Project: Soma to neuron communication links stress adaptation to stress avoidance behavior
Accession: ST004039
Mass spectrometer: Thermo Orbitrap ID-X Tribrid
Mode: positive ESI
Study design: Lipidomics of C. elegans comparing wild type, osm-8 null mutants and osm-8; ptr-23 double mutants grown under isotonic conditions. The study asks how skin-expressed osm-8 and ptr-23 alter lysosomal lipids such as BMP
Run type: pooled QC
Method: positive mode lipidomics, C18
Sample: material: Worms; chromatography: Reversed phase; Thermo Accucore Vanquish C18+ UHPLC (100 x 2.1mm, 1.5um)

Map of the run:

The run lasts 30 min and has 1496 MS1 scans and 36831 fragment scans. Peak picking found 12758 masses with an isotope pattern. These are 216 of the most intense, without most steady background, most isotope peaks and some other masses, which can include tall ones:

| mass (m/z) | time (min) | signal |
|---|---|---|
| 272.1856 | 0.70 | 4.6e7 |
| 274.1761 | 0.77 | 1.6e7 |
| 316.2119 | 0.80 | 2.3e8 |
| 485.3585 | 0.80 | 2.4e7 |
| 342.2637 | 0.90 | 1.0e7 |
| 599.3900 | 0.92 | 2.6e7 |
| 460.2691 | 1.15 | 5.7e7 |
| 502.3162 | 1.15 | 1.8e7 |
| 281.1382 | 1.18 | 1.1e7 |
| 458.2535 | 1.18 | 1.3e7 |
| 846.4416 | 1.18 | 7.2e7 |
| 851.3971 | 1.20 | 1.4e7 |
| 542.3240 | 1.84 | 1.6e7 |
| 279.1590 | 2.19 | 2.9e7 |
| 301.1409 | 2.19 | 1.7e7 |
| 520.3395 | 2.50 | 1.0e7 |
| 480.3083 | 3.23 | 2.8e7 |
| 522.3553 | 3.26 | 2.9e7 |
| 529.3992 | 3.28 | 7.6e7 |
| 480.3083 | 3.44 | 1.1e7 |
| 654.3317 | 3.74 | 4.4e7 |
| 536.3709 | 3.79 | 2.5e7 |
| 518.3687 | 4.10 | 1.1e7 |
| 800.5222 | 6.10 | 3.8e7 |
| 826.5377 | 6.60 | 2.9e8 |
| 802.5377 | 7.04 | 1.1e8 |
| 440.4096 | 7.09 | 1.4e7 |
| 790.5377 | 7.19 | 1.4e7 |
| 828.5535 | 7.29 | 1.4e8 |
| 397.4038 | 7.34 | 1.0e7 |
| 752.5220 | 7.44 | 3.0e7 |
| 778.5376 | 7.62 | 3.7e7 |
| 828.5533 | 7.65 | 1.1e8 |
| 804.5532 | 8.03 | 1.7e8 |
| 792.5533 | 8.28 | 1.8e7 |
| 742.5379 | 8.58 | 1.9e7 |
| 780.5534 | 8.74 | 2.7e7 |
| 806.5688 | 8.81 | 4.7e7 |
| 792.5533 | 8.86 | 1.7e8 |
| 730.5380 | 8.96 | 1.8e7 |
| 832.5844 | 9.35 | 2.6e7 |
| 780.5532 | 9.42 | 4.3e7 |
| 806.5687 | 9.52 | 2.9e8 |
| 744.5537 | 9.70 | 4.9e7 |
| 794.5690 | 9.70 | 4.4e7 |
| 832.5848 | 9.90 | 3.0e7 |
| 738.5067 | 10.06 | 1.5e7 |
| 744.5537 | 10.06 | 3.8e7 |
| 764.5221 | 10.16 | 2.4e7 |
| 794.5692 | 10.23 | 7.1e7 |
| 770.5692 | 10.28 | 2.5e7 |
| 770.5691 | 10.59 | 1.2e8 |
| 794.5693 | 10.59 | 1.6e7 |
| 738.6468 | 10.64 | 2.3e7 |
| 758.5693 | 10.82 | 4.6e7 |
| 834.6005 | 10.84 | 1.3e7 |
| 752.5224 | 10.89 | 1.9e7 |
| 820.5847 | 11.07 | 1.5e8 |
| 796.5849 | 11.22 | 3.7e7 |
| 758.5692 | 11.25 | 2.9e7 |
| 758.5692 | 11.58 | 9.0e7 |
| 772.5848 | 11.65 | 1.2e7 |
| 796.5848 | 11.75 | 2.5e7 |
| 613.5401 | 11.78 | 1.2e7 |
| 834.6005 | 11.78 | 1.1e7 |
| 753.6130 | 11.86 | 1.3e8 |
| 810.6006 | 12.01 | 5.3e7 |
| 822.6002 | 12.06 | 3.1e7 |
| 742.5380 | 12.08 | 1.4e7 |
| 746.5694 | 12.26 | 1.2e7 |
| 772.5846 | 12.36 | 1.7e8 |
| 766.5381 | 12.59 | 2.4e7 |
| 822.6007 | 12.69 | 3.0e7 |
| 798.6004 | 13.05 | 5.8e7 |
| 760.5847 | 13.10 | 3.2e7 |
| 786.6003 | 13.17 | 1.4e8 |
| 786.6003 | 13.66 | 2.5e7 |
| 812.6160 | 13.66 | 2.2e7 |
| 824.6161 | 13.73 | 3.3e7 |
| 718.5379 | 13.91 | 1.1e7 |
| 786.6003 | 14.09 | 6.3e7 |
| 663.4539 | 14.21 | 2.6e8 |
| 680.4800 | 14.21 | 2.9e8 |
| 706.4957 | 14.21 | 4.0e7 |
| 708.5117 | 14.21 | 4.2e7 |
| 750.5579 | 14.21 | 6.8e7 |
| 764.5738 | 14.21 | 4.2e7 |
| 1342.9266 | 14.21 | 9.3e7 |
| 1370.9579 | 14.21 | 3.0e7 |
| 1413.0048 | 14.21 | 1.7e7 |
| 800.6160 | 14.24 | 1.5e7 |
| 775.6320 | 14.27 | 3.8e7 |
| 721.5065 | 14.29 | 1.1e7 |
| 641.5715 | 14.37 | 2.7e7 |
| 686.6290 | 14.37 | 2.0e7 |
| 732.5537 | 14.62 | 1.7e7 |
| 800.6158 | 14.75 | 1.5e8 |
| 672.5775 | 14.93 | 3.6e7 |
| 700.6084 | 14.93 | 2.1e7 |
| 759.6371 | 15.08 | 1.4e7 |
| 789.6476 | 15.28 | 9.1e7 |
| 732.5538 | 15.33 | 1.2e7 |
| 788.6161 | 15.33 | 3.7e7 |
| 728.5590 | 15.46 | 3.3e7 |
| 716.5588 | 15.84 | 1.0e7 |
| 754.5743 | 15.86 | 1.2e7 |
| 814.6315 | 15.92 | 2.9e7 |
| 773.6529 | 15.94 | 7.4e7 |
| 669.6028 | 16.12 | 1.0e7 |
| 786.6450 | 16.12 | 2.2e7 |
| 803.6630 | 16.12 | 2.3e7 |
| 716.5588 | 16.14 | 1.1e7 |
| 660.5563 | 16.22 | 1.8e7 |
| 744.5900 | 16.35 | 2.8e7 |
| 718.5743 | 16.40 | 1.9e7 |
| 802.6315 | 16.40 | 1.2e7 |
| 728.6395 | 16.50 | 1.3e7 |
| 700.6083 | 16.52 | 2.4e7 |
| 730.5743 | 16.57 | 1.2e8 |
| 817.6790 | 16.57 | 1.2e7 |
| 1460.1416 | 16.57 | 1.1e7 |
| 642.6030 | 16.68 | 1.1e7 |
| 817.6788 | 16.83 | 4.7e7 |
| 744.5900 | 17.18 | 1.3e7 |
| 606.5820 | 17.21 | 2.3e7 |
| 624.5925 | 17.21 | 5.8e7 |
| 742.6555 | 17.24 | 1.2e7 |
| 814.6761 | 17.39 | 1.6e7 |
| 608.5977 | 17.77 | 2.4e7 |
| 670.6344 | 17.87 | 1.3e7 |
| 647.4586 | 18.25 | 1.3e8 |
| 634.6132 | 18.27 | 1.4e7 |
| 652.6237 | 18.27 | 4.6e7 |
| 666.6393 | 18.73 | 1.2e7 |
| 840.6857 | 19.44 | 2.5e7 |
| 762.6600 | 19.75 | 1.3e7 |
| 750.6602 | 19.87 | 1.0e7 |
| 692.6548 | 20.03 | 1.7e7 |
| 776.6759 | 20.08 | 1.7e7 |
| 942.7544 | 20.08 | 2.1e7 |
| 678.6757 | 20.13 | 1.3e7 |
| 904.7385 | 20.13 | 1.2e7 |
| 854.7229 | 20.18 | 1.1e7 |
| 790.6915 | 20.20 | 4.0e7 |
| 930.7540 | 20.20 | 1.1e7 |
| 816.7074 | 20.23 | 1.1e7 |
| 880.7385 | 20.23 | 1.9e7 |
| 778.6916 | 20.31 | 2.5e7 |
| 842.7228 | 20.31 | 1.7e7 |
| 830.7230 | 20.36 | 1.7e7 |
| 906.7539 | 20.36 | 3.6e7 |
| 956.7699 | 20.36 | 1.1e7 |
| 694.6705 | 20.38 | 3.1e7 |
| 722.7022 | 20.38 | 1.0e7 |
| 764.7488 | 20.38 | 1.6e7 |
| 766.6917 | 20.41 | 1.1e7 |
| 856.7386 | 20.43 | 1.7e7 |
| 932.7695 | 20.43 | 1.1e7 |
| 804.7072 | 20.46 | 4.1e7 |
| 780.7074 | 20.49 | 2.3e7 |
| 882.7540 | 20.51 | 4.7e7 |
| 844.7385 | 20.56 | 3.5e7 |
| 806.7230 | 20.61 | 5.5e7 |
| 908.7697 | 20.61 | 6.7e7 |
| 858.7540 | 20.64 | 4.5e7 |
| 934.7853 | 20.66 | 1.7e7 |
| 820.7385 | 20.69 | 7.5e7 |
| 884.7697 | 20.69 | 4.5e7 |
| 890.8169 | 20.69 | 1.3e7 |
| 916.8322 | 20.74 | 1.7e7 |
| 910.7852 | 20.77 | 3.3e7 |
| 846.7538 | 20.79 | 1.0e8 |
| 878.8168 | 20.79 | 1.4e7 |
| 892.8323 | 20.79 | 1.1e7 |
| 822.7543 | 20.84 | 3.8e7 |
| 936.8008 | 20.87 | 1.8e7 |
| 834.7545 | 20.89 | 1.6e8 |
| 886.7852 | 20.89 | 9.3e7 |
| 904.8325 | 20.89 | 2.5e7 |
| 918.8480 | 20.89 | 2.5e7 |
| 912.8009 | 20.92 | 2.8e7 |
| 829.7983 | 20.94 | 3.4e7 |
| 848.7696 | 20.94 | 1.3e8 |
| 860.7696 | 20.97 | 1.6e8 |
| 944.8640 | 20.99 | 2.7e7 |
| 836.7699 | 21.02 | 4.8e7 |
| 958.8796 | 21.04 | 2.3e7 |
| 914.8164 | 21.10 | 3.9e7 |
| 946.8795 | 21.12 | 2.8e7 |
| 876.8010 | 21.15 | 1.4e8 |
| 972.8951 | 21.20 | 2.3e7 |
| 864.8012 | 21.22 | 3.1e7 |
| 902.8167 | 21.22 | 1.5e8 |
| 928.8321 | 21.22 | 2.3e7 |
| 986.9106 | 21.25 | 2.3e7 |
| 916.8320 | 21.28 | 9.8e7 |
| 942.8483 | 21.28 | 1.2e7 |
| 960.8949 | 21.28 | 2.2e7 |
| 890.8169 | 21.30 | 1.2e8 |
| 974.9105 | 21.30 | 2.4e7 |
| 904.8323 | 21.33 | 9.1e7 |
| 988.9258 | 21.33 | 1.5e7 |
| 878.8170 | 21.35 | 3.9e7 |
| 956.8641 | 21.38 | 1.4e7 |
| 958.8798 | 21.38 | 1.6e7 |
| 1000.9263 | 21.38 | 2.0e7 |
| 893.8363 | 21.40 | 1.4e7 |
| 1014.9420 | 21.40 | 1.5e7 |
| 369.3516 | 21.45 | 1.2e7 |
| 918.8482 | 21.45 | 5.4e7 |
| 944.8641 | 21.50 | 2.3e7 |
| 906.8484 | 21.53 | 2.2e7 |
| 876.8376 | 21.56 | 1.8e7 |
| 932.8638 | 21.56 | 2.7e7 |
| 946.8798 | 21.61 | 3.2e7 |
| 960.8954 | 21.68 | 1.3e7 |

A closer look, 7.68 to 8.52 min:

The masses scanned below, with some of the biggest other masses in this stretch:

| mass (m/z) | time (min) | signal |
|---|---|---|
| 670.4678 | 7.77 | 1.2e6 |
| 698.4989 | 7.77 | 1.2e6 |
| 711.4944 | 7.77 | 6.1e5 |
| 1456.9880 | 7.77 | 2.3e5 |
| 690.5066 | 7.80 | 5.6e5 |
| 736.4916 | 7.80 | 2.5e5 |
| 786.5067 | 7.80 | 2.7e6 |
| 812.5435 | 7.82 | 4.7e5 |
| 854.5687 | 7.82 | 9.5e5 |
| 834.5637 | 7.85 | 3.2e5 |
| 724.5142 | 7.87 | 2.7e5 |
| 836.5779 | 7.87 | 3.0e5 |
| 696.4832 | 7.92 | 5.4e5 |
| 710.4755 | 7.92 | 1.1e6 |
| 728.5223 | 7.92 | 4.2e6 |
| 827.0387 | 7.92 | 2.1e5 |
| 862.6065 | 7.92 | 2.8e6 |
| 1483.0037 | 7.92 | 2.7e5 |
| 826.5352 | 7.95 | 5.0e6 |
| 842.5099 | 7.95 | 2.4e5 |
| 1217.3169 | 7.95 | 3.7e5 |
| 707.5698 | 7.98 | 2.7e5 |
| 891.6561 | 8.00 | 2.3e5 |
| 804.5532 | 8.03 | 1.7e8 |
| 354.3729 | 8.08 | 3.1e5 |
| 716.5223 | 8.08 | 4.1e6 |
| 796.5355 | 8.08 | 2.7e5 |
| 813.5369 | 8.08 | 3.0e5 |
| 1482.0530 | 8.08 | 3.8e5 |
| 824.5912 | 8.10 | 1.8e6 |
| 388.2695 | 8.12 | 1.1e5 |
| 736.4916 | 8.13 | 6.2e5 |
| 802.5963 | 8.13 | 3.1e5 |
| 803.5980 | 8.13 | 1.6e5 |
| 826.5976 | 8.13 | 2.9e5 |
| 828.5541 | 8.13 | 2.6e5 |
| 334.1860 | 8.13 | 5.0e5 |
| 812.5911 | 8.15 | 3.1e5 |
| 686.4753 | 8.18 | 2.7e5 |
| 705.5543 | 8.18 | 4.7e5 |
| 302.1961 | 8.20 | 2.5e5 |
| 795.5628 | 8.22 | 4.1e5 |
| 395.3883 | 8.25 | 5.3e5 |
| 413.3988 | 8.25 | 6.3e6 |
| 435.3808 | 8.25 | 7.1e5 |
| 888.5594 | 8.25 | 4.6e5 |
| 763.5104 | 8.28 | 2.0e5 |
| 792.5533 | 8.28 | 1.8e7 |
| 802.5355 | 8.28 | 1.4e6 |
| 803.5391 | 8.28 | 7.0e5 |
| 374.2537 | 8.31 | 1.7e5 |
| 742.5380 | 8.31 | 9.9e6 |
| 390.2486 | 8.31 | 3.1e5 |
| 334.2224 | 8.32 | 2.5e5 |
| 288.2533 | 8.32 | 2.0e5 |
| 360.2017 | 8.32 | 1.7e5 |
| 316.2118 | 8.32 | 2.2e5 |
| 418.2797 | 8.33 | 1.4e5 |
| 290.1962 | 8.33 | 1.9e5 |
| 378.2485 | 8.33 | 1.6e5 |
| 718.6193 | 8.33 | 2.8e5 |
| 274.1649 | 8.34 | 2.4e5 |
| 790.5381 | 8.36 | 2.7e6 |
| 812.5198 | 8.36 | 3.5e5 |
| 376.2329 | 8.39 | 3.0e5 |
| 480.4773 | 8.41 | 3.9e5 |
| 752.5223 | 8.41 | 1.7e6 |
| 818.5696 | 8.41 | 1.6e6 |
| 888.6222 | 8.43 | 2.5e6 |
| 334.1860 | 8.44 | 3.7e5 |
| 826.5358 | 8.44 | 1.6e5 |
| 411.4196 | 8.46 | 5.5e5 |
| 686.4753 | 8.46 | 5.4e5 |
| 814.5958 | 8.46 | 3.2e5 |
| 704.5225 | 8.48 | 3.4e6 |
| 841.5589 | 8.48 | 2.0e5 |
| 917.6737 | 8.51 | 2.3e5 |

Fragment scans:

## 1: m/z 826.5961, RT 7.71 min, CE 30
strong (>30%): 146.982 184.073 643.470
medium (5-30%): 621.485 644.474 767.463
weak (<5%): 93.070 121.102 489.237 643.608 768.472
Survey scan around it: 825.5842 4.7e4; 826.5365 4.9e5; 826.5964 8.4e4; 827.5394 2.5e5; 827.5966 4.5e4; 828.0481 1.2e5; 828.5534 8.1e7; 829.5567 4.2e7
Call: Probably PC 38:4;O, C46H84NO9P, as [M+H]+. This scan alone may not settle the call. The spectrum may be mixed.
Peaks:
  m/z 184.073 C5H15NO4P+
  m/z 621.485 C34H70O7P+
  m/z 643.470 C36H68O7P+ loss of C10H17NO2

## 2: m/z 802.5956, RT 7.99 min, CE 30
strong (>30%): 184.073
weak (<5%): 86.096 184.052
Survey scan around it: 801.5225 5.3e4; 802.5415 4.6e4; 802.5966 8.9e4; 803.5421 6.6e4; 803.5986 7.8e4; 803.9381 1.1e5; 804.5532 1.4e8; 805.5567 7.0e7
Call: [M+H]+ of PC 36:2;O, C44H84NO9P.
Peaks:
  m/z 184.073 C5H15NO4P+

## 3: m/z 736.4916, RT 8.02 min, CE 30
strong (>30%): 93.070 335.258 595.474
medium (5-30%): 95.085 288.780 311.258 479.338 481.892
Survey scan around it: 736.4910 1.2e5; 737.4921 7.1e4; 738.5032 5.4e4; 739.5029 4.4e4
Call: phosphatidylethanolamine; PE 36:6; C41H70NO8P; [M+H]+.
Peaks:
  m/z 93.070 C7H9+
  m/z 95.085 C7H11+
  m/z 311.258 C19H35O3+
  m/z 335.258 C21H35O3+
  m/z 479.338 C31H45NO3+•

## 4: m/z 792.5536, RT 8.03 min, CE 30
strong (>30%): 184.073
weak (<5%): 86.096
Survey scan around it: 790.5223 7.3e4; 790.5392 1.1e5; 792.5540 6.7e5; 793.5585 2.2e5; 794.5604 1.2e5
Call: Tentative composition C45H79NO8P+.
Peaks:
  m/z 86.096 C5H12N+
  m/z 184.073 C5H15NO4P+

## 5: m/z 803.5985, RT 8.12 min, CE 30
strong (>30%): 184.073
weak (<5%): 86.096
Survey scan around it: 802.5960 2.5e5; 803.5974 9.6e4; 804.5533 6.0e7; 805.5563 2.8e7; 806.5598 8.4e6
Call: Probably PC 36:2;O, C44H84NO9P, as [M+H]+. What was isolated is the M+1 isotope of that ion.

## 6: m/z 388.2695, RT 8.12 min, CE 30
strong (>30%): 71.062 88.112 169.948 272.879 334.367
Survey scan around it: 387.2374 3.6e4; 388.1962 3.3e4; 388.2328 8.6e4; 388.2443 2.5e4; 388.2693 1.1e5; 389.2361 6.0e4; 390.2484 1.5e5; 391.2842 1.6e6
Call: Tentative composition C20H38NO6+. This scan alone may not settle the call. Much of the strong signal is not assigned to this ion. The spectrum may be mixed.

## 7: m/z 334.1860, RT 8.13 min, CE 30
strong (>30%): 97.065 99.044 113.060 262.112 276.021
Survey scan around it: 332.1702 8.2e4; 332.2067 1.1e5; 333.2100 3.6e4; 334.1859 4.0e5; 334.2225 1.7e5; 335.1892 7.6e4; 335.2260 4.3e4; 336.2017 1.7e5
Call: C15H28NO7+; most likely C15H24O7 as [M+NH4]+. No structure assigned. This scan alone may not settle the call.
Peaks:
  m/z 97.065 C6H9O+
  m/z 99.044 C5H7O2+
  m/z 113.060 C6H9O2+

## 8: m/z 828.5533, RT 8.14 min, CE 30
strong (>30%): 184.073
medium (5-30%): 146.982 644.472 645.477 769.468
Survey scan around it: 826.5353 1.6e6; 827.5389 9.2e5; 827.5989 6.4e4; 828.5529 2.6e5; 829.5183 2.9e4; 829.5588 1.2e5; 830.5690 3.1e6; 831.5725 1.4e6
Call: Tentative composition C46H80NNaO8P+.
Peaks:
  m/z 146.982 C2H5NaO4P+

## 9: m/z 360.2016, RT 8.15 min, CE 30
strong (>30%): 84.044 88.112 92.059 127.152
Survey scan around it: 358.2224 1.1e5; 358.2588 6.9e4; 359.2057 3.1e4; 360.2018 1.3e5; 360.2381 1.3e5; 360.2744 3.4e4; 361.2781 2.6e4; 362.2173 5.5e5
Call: Tentative composition C17H30NO7+. This scan alone may not settle the call. The spectrum may be mixed.
Peaks:
  m/z 84.044 C4H6NO+
  m/z 88.112 C5H14N+

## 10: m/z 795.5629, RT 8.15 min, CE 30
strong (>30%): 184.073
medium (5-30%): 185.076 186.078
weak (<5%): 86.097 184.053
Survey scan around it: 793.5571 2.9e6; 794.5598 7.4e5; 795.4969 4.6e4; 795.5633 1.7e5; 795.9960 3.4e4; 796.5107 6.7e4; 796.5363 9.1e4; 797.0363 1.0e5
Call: A weak lead: PC 36:6, C44H76NO8P, [M+NH4]+. This ion alone may not settle the call.
Peaks:
  m/z 86.097 C5H12N+
  m/z 184.073 C5H15NO4P+

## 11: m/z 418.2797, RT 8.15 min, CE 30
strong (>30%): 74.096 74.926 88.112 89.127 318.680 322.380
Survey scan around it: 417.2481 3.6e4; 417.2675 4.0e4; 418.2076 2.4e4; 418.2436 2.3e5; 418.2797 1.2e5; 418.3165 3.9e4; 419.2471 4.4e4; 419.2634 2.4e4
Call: Tentative composition C21H40NO7+. This scan alone may not settle the call. Much of the strong signal is not assigned to this ion. The spectrum may be mixed.

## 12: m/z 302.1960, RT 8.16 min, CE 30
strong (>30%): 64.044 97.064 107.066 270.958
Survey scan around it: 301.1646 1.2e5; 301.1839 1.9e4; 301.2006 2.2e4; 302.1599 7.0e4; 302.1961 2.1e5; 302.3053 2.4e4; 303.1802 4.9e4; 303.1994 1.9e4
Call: Tentative composition C15H28NO5+. This scan alone may not settle the call. Much of the strong signal is not assigned to this ion.

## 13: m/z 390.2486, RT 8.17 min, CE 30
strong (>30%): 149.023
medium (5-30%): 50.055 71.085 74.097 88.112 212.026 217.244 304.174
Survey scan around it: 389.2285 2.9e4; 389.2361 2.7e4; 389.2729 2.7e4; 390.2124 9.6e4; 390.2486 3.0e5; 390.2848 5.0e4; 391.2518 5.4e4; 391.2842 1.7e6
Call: By mass alone: 88.112 C5H14N+, 74.097 C4H12N+, 71.085 C5H11+. No formula scored well. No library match.

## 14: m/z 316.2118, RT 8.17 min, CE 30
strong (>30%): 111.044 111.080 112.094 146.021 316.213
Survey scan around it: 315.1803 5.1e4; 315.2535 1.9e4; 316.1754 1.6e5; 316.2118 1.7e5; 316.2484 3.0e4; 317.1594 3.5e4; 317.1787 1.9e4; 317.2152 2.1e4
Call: Tentative composition C16H30NO5+. The spectrum may be mixed.
Peaks:
  m/z 111.044 C6H7O2+
  m/z 111.080 C7H11O+
  m/z 316.213 precursor

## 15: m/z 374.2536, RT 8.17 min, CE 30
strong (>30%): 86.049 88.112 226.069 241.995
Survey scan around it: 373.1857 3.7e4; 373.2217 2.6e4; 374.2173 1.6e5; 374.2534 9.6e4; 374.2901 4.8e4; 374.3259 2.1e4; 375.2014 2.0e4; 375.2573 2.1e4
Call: Tentative composition C19H36NO6+. This scan alone may not settle the call. Much of the strong signal is not assigned to this ion. The spectrum may be mixed.

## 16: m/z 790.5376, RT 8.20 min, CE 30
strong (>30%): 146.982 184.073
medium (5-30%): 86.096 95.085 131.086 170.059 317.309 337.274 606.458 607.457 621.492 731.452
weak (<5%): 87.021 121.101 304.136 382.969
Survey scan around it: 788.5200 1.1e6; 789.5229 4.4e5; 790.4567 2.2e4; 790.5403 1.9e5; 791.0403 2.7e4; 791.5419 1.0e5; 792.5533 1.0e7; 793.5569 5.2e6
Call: C45H77NO8P+; most likely C45H76NO8P as [M+H]+. No structure assigned.
Structure candidates for C45H76NO8P [M+H]+, most likely first:
  CCC=CCC=CCC=CCC=CCC=CCCCC(=O)OCC(COP(=O)(O)OCCN(C)C)OC(=O)CCCCCCCC=CCC=CCCCCC: 0.20
  CCC=CCC=CCC=CCC=CCC=CCCCC(=O)OC(COC(=O)CCCCCCCC=CCC=CCCCCC)COP(=O)(O)OCCN(C)C: 0.18
  none of these: 0.62
Peaks:
  m/z 86.096 C5H12N+
  m/z 95.085 C7H11+
  m/z 121.101 C9H13+
  m/z 131.086 C10H11+
  m/z 184.073 C5H15NO4P+
  m/z 337.274 C21H37O3+

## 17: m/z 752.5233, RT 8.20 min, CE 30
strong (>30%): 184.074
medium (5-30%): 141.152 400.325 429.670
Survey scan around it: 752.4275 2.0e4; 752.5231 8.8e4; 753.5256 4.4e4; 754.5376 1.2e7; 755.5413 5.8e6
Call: Probably PC 34:5, C42H74NO8P, as [M+H]+.
Peaks:
  m/z 184.074 C5H15NO4P+

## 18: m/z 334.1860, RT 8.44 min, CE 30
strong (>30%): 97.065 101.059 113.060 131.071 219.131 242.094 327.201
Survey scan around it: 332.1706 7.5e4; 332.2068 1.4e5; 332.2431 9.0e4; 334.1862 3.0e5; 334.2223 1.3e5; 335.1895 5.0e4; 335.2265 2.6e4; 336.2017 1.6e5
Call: Tentative composition C15H28NO7+. This scan alone may not settle the call.
Peaks:
  m/z 97.065 C6H9O+
  m/z 101.059 C5H9O2+
  m/z 113.060 C6H9O2+
  m/z 131.071 C6H11O3+

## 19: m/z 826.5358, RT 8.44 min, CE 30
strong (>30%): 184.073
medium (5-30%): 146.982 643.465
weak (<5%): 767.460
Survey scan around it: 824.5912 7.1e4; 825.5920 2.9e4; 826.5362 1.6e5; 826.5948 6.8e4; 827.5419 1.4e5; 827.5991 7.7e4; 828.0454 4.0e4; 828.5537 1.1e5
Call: Ion formula C46H78NNaO8P+; adduct and structure open. This scan alone may not settle the call.
Peaks:
  m/z 146.982 C2H5NaO4P+

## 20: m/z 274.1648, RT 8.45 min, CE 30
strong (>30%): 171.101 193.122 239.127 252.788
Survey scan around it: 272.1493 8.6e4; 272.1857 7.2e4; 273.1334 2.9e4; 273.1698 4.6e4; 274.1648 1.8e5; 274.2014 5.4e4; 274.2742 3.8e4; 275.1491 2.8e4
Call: Tentative composition C13H24NO5+.
Peaks:
  m/z 171.101 C9H15O3+ loss of C4H9NO2
  m/z 193.122 C12H17O2+
  m/z 239.127 C13H19O4+ loss of H2O + NH3

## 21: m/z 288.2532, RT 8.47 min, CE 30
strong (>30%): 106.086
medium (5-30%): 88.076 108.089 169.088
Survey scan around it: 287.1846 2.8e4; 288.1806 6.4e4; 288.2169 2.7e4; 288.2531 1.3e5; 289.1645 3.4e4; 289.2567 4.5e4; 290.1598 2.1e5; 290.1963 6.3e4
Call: C16H34NO3+; most likely C16H33NO3 as [M+H]+. No structure assigned.
Structure candidates for C16H33NO3 [M+H]+, most likely first:
  Lauryl diethanolamide, CCCCCCCCCCCC(=O)N(CCO)CCO: 0.32
  none of these: 0.68
Peaks:
  m/z 88.076 C4H10NO+
  m/z 106.086 C4H12NO2+ loss of C12H22O

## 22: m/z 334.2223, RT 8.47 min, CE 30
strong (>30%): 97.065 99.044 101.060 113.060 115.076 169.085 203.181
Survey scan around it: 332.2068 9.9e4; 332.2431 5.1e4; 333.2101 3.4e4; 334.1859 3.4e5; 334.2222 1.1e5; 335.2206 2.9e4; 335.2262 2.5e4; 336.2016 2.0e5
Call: C16H32NO6+; most likely C16H28O6 as [M+NH4]+. No structure assigned. The spectrum may be mixed.
Peaks:
  m/z 97.065 C6H9O+
  m/z 99.044 C5H7O2+
  m/z 101.060 C5H9O2+
  m/z 113.060 C6H9O2+
  m/z 169.085 C9H13O3+

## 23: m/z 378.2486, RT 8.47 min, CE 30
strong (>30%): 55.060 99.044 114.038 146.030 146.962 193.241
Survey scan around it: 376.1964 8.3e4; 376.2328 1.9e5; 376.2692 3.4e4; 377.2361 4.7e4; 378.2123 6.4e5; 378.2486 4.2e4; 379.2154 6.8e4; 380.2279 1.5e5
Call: Ion formula C18H36NO7+; adduct and structure open. This scan alone may not settle the call. The spectrum may be mixed.

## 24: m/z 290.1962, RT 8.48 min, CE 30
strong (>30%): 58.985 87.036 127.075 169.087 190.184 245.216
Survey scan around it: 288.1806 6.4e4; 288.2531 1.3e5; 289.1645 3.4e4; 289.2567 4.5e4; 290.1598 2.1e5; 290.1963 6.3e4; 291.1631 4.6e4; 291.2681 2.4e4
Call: Tentative composition C14H28NO5+. This scan alone may not settle the call. Much of the strong signal is not assigned to this ion. The spectrum may be mixed.

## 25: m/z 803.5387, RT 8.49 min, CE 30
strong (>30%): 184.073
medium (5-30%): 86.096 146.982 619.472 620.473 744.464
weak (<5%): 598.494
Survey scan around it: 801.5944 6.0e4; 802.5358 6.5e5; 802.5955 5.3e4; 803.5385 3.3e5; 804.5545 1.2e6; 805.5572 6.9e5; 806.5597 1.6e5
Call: Ion formula C44H78NNaO8P+; adduct and structure open. What was isolated is the M+1 isotope of that ion.

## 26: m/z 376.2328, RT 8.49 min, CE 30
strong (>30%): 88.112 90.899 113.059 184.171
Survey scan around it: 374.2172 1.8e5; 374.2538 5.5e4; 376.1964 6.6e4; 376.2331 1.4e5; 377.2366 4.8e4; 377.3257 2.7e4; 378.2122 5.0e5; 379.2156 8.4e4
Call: Tentative composition C18H34NO7+. This scan alone may not settle the call.
Peaks:
  m/z 88.112 C5H14N+
  m/z 113.059 C6H9O2+

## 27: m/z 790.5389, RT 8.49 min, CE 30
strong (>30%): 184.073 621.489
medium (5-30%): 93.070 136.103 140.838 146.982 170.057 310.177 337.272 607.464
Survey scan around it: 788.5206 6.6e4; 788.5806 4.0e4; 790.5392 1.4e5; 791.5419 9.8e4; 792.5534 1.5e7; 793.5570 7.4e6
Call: C45H77NO8P+; most likely C45H76NO8P as [M+H]+. No structure assigned.
Structure candidates for C45H76NO8P [M+H]+, most likely first:
  CCC=CCC=CCC=CCC=CCC=CCCCC(=O)OCC(COP(=O)(O)OCCN(C)C)OC(=O)CCCCCCCC=CCC=CCCCCC: 0.20
  CCC=CCC=CCC=CCC=CCC=CCCCC(=O)OC(COC(=O)CCCCCCCC=CCC=CCCCCC)COP(=O)(O)OCCN(C)C: 0.18
  none of these: 0.62
Peaks:
  m/z 93.070 C7H9+
  m/z 170.057 C4H13NO4P+
  m/z 184.073 C5H15NO4P+
  m/z 310.177 C13H29NO5P+
  m/z 621.489 C44H63NO+•

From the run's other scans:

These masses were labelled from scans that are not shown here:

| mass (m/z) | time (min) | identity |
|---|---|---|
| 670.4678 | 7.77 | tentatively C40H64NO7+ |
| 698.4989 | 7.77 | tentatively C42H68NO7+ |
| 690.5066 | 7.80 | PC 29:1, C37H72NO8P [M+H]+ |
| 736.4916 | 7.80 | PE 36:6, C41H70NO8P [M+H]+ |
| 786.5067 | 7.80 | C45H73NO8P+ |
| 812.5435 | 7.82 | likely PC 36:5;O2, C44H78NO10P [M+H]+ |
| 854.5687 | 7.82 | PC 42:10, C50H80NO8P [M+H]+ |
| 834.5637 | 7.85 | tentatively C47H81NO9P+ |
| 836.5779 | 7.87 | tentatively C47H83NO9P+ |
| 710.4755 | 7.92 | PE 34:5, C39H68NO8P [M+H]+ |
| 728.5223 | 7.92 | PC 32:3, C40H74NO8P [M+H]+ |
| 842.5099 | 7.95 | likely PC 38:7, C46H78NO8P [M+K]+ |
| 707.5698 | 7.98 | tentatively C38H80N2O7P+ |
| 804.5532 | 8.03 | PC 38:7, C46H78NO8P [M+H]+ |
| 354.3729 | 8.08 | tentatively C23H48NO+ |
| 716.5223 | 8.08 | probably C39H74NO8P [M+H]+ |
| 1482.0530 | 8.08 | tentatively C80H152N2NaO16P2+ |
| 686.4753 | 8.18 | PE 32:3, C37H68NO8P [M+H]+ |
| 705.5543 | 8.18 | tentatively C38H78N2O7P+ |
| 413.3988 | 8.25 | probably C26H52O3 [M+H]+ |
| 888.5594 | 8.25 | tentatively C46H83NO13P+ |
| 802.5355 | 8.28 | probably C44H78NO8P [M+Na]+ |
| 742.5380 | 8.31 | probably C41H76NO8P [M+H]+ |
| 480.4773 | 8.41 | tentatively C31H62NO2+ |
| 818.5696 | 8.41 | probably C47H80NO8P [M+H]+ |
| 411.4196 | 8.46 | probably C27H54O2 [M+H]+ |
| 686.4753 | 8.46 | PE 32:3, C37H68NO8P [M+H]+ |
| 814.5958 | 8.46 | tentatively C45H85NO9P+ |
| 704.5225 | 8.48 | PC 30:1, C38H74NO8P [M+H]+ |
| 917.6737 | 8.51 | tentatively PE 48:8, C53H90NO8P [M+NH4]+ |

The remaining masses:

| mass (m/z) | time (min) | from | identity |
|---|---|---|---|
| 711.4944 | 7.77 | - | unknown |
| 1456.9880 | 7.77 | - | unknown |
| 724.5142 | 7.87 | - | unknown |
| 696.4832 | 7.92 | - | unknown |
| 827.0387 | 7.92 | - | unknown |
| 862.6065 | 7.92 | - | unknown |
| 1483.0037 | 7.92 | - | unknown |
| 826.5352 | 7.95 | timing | probably [M+Na]+ of the molecule that gives 842.5099 (likely PC 38:7) |
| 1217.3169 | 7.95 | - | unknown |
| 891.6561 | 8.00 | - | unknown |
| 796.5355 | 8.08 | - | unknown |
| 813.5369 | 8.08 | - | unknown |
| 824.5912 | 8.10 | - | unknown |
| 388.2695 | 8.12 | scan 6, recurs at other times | tentatively C20H38NO6+ (the spectrum may be mixed) (perhaps background, or a peak's tail) |
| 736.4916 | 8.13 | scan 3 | PE 36:6, C41H70NO8P [M+H]+ |
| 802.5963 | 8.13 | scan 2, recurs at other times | PC 36:2;O, C44H84NO9P [M+H]+ (perhaps background, or a peak's tail) |
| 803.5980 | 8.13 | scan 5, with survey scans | probably an isotope peak of 802.5963 |
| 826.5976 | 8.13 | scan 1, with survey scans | probably an isotope peak of 824.5912, and not the ion that its scan alone suggests |
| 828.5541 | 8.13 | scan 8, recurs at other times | tentatively C46H80NNaO8P+ (perhaps background, or a peak's tail) |
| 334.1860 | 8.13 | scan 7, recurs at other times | probably C15H24O7 [M+NH4]+ (perhaps background, or a peak's tail) |
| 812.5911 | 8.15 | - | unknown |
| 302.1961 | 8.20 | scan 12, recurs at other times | tentatively C15H28NO5+ (the spectrum may be mixed) (perhaps background, or a peak's tail) |
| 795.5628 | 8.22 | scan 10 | tentatively PC 36:6, C44H76NO8P [M+NH4]+ |
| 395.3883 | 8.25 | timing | probably [M+H-H2O]+ of the molecule that gives 413.3988 (C26H52O3) |
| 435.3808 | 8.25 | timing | probably [M+Na]+ of the molecule that gives 413.3988 (C26H52O3) |
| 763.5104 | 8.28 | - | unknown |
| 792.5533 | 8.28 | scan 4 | tentatively C45H79NO8P+ |
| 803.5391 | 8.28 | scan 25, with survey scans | probably an isotope peak of 802.5355 |
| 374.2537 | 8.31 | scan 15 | tentatively C19H36NO6+ (the spectrum may be mixed) |
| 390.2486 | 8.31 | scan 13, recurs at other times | unknown (perhaps background, or a peak's tail) |
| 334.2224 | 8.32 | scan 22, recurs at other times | probably C16H28O6 [M+NH4]+ (the spectrum may be mixed) (perhaps background, or a peak's tail) |
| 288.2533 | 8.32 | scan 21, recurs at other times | probably C16H33NO3 [M+H]+ (perhaps background, or a peak's tail) |
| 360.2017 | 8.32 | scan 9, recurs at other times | tentatively C17H30NO7+ (the spectrum may be mixed) (perhaps background, or a peak's tail) |
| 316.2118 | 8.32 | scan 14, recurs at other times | tentatively C16H30NO5+ (the spectrum may be mixed) (perhaps background, or a peak's tail) |
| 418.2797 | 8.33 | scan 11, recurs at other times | tentatively C21H40NO7+ (the spectrum may be mixed) (perhaps background, or a peak's tail) |
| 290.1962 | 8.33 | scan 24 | tentatively C14H28NO5+ (the spectrum may be mixed) |
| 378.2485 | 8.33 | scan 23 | probably C18H36NO7+ (the spectrum may be mixed) |
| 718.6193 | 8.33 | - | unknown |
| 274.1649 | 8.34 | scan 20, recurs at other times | tentatively C13H24NO5+ (perhaps background, or a peak's tail) |
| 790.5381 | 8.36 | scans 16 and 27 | probably C45H76NO8P [M+H]+ |
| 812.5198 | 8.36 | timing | probably [M+Na]+ of the molecule that gives 790.5381 (C45H76NO8P) |
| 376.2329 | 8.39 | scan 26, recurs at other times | tentatively C18H34NO7+ (perhaps background, or a peak's tail) |
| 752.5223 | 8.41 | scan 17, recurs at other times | likely PC 34:5, C42H74NO8P [M+H]+ (perhaps background, or a peak's tail) |
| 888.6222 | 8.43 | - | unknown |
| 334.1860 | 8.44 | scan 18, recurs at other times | tentatively C15H28NO7+ (perhaps background, or a peak's tail) |
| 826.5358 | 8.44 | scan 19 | probably C46H78NNaO8P+ |
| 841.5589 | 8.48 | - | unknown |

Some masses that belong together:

- At 7.95 min, 2 masses probably come from one molecule, likely PC 38:7 (C46H78NO8P): 842.5099 [M+K]+ and 826.5352 [M+Na]+.
- At 8.25 min, 3 masses probably come from one molecule, C26H52O3: 413.3988 [M+H]+, 435.3808 [M+Na]+ and 395.3883 [M+H-H2O]+.
- At 8.36 min, 2 masses probably come from one molecule, C45H76NO8P: 790.5381 [M+H]+ and 812.5198 [M+Na]+.